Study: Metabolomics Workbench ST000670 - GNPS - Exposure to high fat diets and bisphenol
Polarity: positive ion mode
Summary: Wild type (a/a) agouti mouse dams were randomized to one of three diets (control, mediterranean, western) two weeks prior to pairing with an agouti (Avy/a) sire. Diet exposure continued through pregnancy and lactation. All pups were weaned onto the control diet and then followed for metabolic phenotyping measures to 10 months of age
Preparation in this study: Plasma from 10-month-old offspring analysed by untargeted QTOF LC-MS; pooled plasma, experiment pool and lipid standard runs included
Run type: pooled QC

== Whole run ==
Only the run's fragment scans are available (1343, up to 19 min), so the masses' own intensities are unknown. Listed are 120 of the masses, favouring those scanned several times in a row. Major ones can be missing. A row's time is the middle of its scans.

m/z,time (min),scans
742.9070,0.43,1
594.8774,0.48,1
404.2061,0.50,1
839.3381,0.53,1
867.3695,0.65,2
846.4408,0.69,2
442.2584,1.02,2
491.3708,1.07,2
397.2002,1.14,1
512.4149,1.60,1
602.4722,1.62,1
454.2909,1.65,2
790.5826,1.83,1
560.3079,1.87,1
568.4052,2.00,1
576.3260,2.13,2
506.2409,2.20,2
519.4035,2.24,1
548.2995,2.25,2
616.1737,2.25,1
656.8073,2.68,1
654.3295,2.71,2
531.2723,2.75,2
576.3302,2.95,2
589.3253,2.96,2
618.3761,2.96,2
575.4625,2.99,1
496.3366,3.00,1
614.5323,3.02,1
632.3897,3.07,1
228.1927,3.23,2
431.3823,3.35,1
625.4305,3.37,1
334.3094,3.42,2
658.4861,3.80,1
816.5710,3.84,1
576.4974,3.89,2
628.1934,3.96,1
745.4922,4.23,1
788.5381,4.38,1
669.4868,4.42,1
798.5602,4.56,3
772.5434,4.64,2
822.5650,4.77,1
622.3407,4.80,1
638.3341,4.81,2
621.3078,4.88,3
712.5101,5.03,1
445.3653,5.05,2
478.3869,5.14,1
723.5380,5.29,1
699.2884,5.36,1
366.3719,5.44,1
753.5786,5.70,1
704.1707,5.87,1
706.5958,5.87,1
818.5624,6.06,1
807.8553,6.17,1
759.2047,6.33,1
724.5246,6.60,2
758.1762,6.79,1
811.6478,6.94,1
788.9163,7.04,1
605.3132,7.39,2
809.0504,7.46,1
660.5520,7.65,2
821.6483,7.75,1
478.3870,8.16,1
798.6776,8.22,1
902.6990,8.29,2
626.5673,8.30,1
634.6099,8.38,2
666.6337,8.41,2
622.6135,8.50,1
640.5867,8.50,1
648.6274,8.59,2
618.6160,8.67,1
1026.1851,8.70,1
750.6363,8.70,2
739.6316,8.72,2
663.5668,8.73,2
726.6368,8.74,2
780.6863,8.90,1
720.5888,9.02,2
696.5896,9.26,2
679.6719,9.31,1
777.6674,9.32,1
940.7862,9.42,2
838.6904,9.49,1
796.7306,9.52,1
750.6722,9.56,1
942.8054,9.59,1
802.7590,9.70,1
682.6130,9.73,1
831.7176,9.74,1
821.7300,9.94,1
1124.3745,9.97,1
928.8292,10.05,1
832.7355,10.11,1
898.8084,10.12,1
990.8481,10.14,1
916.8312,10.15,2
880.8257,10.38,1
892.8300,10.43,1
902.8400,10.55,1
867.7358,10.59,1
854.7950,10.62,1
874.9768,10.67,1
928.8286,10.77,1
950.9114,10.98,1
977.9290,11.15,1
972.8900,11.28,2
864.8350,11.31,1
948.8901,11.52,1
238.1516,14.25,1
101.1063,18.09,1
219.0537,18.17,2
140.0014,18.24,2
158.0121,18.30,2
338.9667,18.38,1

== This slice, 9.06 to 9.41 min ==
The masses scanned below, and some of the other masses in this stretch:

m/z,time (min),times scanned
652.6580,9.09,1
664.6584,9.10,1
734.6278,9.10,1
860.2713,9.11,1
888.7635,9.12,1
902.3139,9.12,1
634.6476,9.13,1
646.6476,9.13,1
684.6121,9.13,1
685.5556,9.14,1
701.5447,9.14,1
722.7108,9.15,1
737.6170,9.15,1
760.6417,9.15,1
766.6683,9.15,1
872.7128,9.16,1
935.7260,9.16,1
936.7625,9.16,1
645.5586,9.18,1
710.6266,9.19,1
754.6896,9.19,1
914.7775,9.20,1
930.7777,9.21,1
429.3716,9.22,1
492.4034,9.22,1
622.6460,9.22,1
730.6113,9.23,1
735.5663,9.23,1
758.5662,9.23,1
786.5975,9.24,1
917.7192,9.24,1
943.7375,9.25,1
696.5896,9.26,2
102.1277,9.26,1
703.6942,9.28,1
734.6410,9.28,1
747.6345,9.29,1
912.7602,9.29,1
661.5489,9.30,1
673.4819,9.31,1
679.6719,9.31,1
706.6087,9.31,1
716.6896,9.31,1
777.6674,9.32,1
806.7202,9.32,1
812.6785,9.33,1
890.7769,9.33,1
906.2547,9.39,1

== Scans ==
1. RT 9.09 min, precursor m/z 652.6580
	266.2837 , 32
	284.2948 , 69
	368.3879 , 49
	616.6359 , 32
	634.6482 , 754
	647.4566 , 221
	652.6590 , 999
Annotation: Neutral losses: H2O (water) to 634.6482. C42H85NO3, [M+H]+: Cer 42:0;O2 or an isomer (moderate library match).

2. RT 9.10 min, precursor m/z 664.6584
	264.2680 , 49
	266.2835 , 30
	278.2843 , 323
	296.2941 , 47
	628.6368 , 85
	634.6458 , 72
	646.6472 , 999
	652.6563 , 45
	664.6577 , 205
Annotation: Likely formula C43H85NO3 ([M+H]+, ion C43H86NO3+).

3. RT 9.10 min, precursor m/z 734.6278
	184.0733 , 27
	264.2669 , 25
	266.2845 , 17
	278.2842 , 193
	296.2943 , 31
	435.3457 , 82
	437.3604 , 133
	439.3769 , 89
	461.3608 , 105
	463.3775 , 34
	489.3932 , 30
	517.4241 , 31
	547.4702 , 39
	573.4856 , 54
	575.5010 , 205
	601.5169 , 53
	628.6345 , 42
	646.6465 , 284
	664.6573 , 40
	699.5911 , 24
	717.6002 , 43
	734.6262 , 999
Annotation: Mass differences fit NH3 to 717.6002. Assigned ions: 646.6465 C43H84NO2+, 575.5010 C37H67O4+, 461.3608 C29H49O4+, 439.3769 C27H51O4+, 437.3604 C27H49O4+, 278.2842 C19H36N+. Best ion formula, uncertain: C45H84NO6+. Class: Glycerolipids.

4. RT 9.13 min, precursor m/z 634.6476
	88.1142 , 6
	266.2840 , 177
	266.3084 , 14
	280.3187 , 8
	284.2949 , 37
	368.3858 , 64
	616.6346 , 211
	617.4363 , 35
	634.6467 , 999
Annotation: Comes out with scan 1, and together they fit one molecule, C42H85NO3, as [M+H]+ there and [M+H-H2O]+ here. So this ion is probably C42H84NO2+.

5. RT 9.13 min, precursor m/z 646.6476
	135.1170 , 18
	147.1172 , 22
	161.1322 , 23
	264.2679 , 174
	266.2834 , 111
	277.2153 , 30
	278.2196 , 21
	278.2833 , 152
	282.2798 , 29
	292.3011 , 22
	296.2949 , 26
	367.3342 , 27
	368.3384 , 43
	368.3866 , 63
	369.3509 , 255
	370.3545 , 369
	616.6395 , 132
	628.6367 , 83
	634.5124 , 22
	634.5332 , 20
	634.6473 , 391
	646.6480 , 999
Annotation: Comes out with scan 2, and the two masses fit one molecule, C43H85NO3, as [M+H]+ there and [M+H-H2O]+ here. That would make the ion C43H84NO2+.

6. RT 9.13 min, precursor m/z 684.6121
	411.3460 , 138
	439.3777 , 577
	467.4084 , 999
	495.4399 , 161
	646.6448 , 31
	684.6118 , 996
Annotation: triacylglycerol; TG 38:0; C41H78O6; [M+NH4]+.

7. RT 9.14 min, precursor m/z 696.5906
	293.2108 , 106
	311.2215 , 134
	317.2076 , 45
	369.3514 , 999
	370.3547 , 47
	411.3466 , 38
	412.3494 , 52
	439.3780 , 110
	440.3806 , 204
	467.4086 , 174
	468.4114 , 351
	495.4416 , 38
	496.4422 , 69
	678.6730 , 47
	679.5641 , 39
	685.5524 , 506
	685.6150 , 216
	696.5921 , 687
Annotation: Peaks explained: 467.4086 C29H55O4+, 369.3514 C27H45+. Best ion formula, uncertain: C45H78NO4+.

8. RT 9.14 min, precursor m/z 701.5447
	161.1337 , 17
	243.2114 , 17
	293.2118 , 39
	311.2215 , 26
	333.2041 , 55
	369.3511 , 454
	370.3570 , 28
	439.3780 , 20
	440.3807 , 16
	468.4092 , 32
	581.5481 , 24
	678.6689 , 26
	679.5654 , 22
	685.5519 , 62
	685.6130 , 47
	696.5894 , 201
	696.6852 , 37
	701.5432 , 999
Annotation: Likely formula C45H74O4 ([M+Na]+, ion C45H74NaO4+). Another ion of the same compound would help confirm this.

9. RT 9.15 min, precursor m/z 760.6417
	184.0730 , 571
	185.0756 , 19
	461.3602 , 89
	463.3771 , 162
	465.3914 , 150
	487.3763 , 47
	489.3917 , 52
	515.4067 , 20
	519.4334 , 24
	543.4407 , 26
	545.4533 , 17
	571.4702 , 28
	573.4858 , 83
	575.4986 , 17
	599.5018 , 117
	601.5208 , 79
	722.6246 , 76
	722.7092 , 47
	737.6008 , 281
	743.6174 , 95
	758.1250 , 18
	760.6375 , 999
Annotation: Assigned ions: 743.6174 C47H83O6+, 599.5018 C39H67O4+, 573.4858 C37H65O4+, 465.3914 C29H53O4+, 463.3771 C29H51O4+, 461.3602 C29H49O4+. [M+NH4]+ of TG 44:4, C47H82O6 (rule-based lipid annotation).

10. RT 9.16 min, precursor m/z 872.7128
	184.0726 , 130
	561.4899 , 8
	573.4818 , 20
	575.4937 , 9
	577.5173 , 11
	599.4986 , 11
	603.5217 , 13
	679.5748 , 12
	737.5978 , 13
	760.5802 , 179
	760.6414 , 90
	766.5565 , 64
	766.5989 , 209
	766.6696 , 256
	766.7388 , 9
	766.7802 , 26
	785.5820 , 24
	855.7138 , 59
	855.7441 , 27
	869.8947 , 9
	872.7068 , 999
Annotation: Best ion formula, uncertain: C50H99NO8P+. A better scan would help confirm this.

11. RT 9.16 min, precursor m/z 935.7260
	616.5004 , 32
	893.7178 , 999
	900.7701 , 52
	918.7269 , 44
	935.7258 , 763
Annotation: Mass differences fit C2H2O to 893.7178. Best ion formula, uncertain: C57H100NaO8+.

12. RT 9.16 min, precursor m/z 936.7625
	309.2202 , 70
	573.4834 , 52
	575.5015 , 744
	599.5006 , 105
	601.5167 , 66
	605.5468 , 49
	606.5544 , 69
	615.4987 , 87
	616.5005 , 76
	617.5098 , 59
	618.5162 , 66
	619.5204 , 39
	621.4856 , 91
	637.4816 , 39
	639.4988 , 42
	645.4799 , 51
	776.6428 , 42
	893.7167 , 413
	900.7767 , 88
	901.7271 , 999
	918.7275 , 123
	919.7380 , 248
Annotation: Mass differences fit NH3 to 919.7380, H2O + NH3 to 901.7271. Best ion formula, uncertain: C57H103NNaO7+. Another ion of the same compound would help confirm this.

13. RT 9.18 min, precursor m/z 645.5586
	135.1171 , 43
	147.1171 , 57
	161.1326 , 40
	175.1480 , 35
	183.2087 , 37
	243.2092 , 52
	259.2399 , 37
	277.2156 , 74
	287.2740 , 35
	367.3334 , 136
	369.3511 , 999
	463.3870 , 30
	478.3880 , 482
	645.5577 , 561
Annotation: Assigned product ions: 369.3511 C27H45+, 367.3334 C27H43+, 277.2156 C18H29O2+. Tentatively the lipid CE 18:4 (C45H72O2, [M+H]+).

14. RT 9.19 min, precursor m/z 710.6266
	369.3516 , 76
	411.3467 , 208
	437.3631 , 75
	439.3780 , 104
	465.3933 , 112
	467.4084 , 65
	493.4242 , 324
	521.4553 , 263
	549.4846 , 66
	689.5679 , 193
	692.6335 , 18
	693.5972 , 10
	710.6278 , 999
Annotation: Assigned product ions: 521.4553 C33H61O4+, 493.4242 C31H57O4+, 465.3933 C29H53O4+, 439.3780 C27H51O4+, 411.3467 C25H47O4+, 369.3516 C27H45+. Level 3: TG 40:1 | C43H80O6 | [M+NH4]+.

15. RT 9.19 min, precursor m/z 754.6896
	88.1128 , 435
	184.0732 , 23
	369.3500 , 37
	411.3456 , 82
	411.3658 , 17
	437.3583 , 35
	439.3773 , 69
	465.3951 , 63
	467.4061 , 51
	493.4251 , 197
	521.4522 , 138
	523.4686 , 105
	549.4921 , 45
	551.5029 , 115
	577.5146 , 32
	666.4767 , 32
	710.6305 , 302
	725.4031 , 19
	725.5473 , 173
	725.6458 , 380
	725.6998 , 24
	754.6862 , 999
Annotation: Assigned ions: 710.6305 C43H84NO6+, 551.5029 C35H67O4+, 523.4686 C33H63O4+. Ion formula C46H92NO6+; adduct and structure open.

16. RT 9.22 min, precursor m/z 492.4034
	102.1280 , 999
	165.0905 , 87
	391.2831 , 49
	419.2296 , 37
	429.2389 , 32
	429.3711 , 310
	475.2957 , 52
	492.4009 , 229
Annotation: By mass alone: 102.1280 C6H16N+. Formula candidates: C30H54NO4+ 0.77. Top candidate: [M+H]+ of C30H53NO4.

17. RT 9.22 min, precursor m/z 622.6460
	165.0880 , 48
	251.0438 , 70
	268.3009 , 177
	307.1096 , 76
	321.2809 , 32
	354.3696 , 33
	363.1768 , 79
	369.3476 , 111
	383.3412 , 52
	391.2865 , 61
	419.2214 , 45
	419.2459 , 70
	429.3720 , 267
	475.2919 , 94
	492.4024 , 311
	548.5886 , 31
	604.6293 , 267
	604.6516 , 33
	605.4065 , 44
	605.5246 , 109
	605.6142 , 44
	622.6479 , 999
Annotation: Best ion formula, uncertain: C41H84NO2+.

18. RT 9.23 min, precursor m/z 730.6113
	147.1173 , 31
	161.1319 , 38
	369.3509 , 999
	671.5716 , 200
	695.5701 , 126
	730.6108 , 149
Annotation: Assigned product ions: 671.5716 C47H75O2+, 369.3509 C27H45+. Likely the lipid CE 22:6;O (C49H76O3, [M+NH4]+).

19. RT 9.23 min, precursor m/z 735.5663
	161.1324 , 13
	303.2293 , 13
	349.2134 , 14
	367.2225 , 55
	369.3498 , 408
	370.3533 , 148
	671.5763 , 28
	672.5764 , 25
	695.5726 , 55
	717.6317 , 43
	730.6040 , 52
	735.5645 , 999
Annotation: Appears at about the same time as scan 18, and the two masses fit one molecule, C49H76O3, as [M+NH4]+ there and [M+Na]+ here. Tentatively the lipid CE 22:6;O (C49H76O3, [M+Na]+).

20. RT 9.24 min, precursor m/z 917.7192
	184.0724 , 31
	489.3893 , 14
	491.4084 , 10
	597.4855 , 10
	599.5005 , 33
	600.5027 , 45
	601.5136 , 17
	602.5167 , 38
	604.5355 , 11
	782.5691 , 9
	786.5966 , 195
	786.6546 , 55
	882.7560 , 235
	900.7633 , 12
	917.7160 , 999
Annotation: Best ion formula, uncertain: C57H98NaO7+. Another ion of the same compound would help confirm this.

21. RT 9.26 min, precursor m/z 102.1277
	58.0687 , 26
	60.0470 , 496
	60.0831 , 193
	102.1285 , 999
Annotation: Best ion formula, uncertain: C6H16N+.

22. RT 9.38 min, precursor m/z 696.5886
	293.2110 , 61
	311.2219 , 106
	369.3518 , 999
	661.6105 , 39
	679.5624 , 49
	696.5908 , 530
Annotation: Fragments: 679.5624 C45H75O4+, 369.3518 C27H45+, 311.2219 C18H31O4+, 293.2110 C18H29O3+. Likely formula C45H74O4 ([M+NH4]+, ion C45H78NO4+).

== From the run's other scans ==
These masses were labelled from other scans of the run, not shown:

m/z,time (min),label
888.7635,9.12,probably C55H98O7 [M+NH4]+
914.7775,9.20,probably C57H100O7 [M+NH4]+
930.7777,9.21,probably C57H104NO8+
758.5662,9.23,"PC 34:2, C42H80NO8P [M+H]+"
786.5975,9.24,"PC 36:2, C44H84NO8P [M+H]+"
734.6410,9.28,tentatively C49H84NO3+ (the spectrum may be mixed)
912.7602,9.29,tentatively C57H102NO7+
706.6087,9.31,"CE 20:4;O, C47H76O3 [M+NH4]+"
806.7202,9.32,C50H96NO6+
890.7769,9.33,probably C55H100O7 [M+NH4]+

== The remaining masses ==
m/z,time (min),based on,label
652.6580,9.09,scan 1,"tentatively Cer 42:0;O2 or an isomer, C42H85NO3 [M+H]+"
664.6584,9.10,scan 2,probably C43H85NO3 [M+H]+
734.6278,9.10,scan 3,tentatively C45H84NO6+
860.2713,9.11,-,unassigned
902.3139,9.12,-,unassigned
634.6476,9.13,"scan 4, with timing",probably [M+H-H2O]+ of the molecule that gives 652.6580 (tentatively Cer 42:0;O2 or an isomer)
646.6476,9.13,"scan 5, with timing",probably [M+H-H2O]+ of the molecule that gives 664.6584 (C43H85NO3)
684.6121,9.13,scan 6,"TG 38:0, C41H78O6 [M+NH4]+"
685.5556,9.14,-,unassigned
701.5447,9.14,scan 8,probably C45H74O4 [M+Na]+
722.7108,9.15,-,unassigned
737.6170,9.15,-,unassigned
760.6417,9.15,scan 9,"TG 44:4, C47H82O6 [M+NH4]+"
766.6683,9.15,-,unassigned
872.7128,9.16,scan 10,tentatively C50H99NO8P+
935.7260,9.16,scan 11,tentatively C57H100NaO8+
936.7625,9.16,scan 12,tentatively C57H103NNaO7+
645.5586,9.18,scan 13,"tentatively CE 18:4, C45H72O2 [M+H]+"
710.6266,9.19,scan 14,"TG 40:1, C43H80O6 [M+NH4]+"
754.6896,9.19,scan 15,C46H92NO6+
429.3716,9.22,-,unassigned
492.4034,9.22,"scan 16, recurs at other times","unassigned (perhaps background, or a peak's tail)"
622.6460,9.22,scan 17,tentatively C41H84NO2+
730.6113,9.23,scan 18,"likely CE 22:6;O, C49H76O3 [M+NH4]+"
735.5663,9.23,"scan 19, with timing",probably [M+Na]+ of the molecule that gives 730.6113 (likely CE 22:6;O)
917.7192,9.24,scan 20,tentatively C57H98NaO7+
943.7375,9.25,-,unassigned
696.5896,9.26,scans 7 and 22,probably C45H74O4 [M+NH4]+
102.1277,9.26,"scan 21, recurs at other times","tentatively C6H16N+ (perhaps background, or a peak's tail)"
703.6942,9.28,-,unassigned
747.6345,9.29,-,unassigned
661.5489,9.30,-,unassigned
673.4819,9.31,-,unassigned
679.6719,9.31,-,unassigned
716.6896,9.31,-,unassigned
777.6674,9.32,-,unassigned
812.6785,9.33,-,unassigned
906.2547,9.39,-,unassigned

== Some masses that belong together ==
- At 9.09 min, 2 masses probably come from one molecule, tentatively Cer 42:0;O2 or an isomer (C42H85NO3): 652.6580 [M+H]+ and 634.6476 [M+H-H2O]+.
- At 9.10 min, 2 masses probably come from one molecule, C43H85NO3: 664.6584 [M+H]+ and 646.6476 [M+H-H2O]+.
- At 9.23 min, 2 masses probably come from one molecule, likely CE 22:6;O (C49H76O3): 730.6113 [M+NH4]+ and 735.5663 [M+Na]+.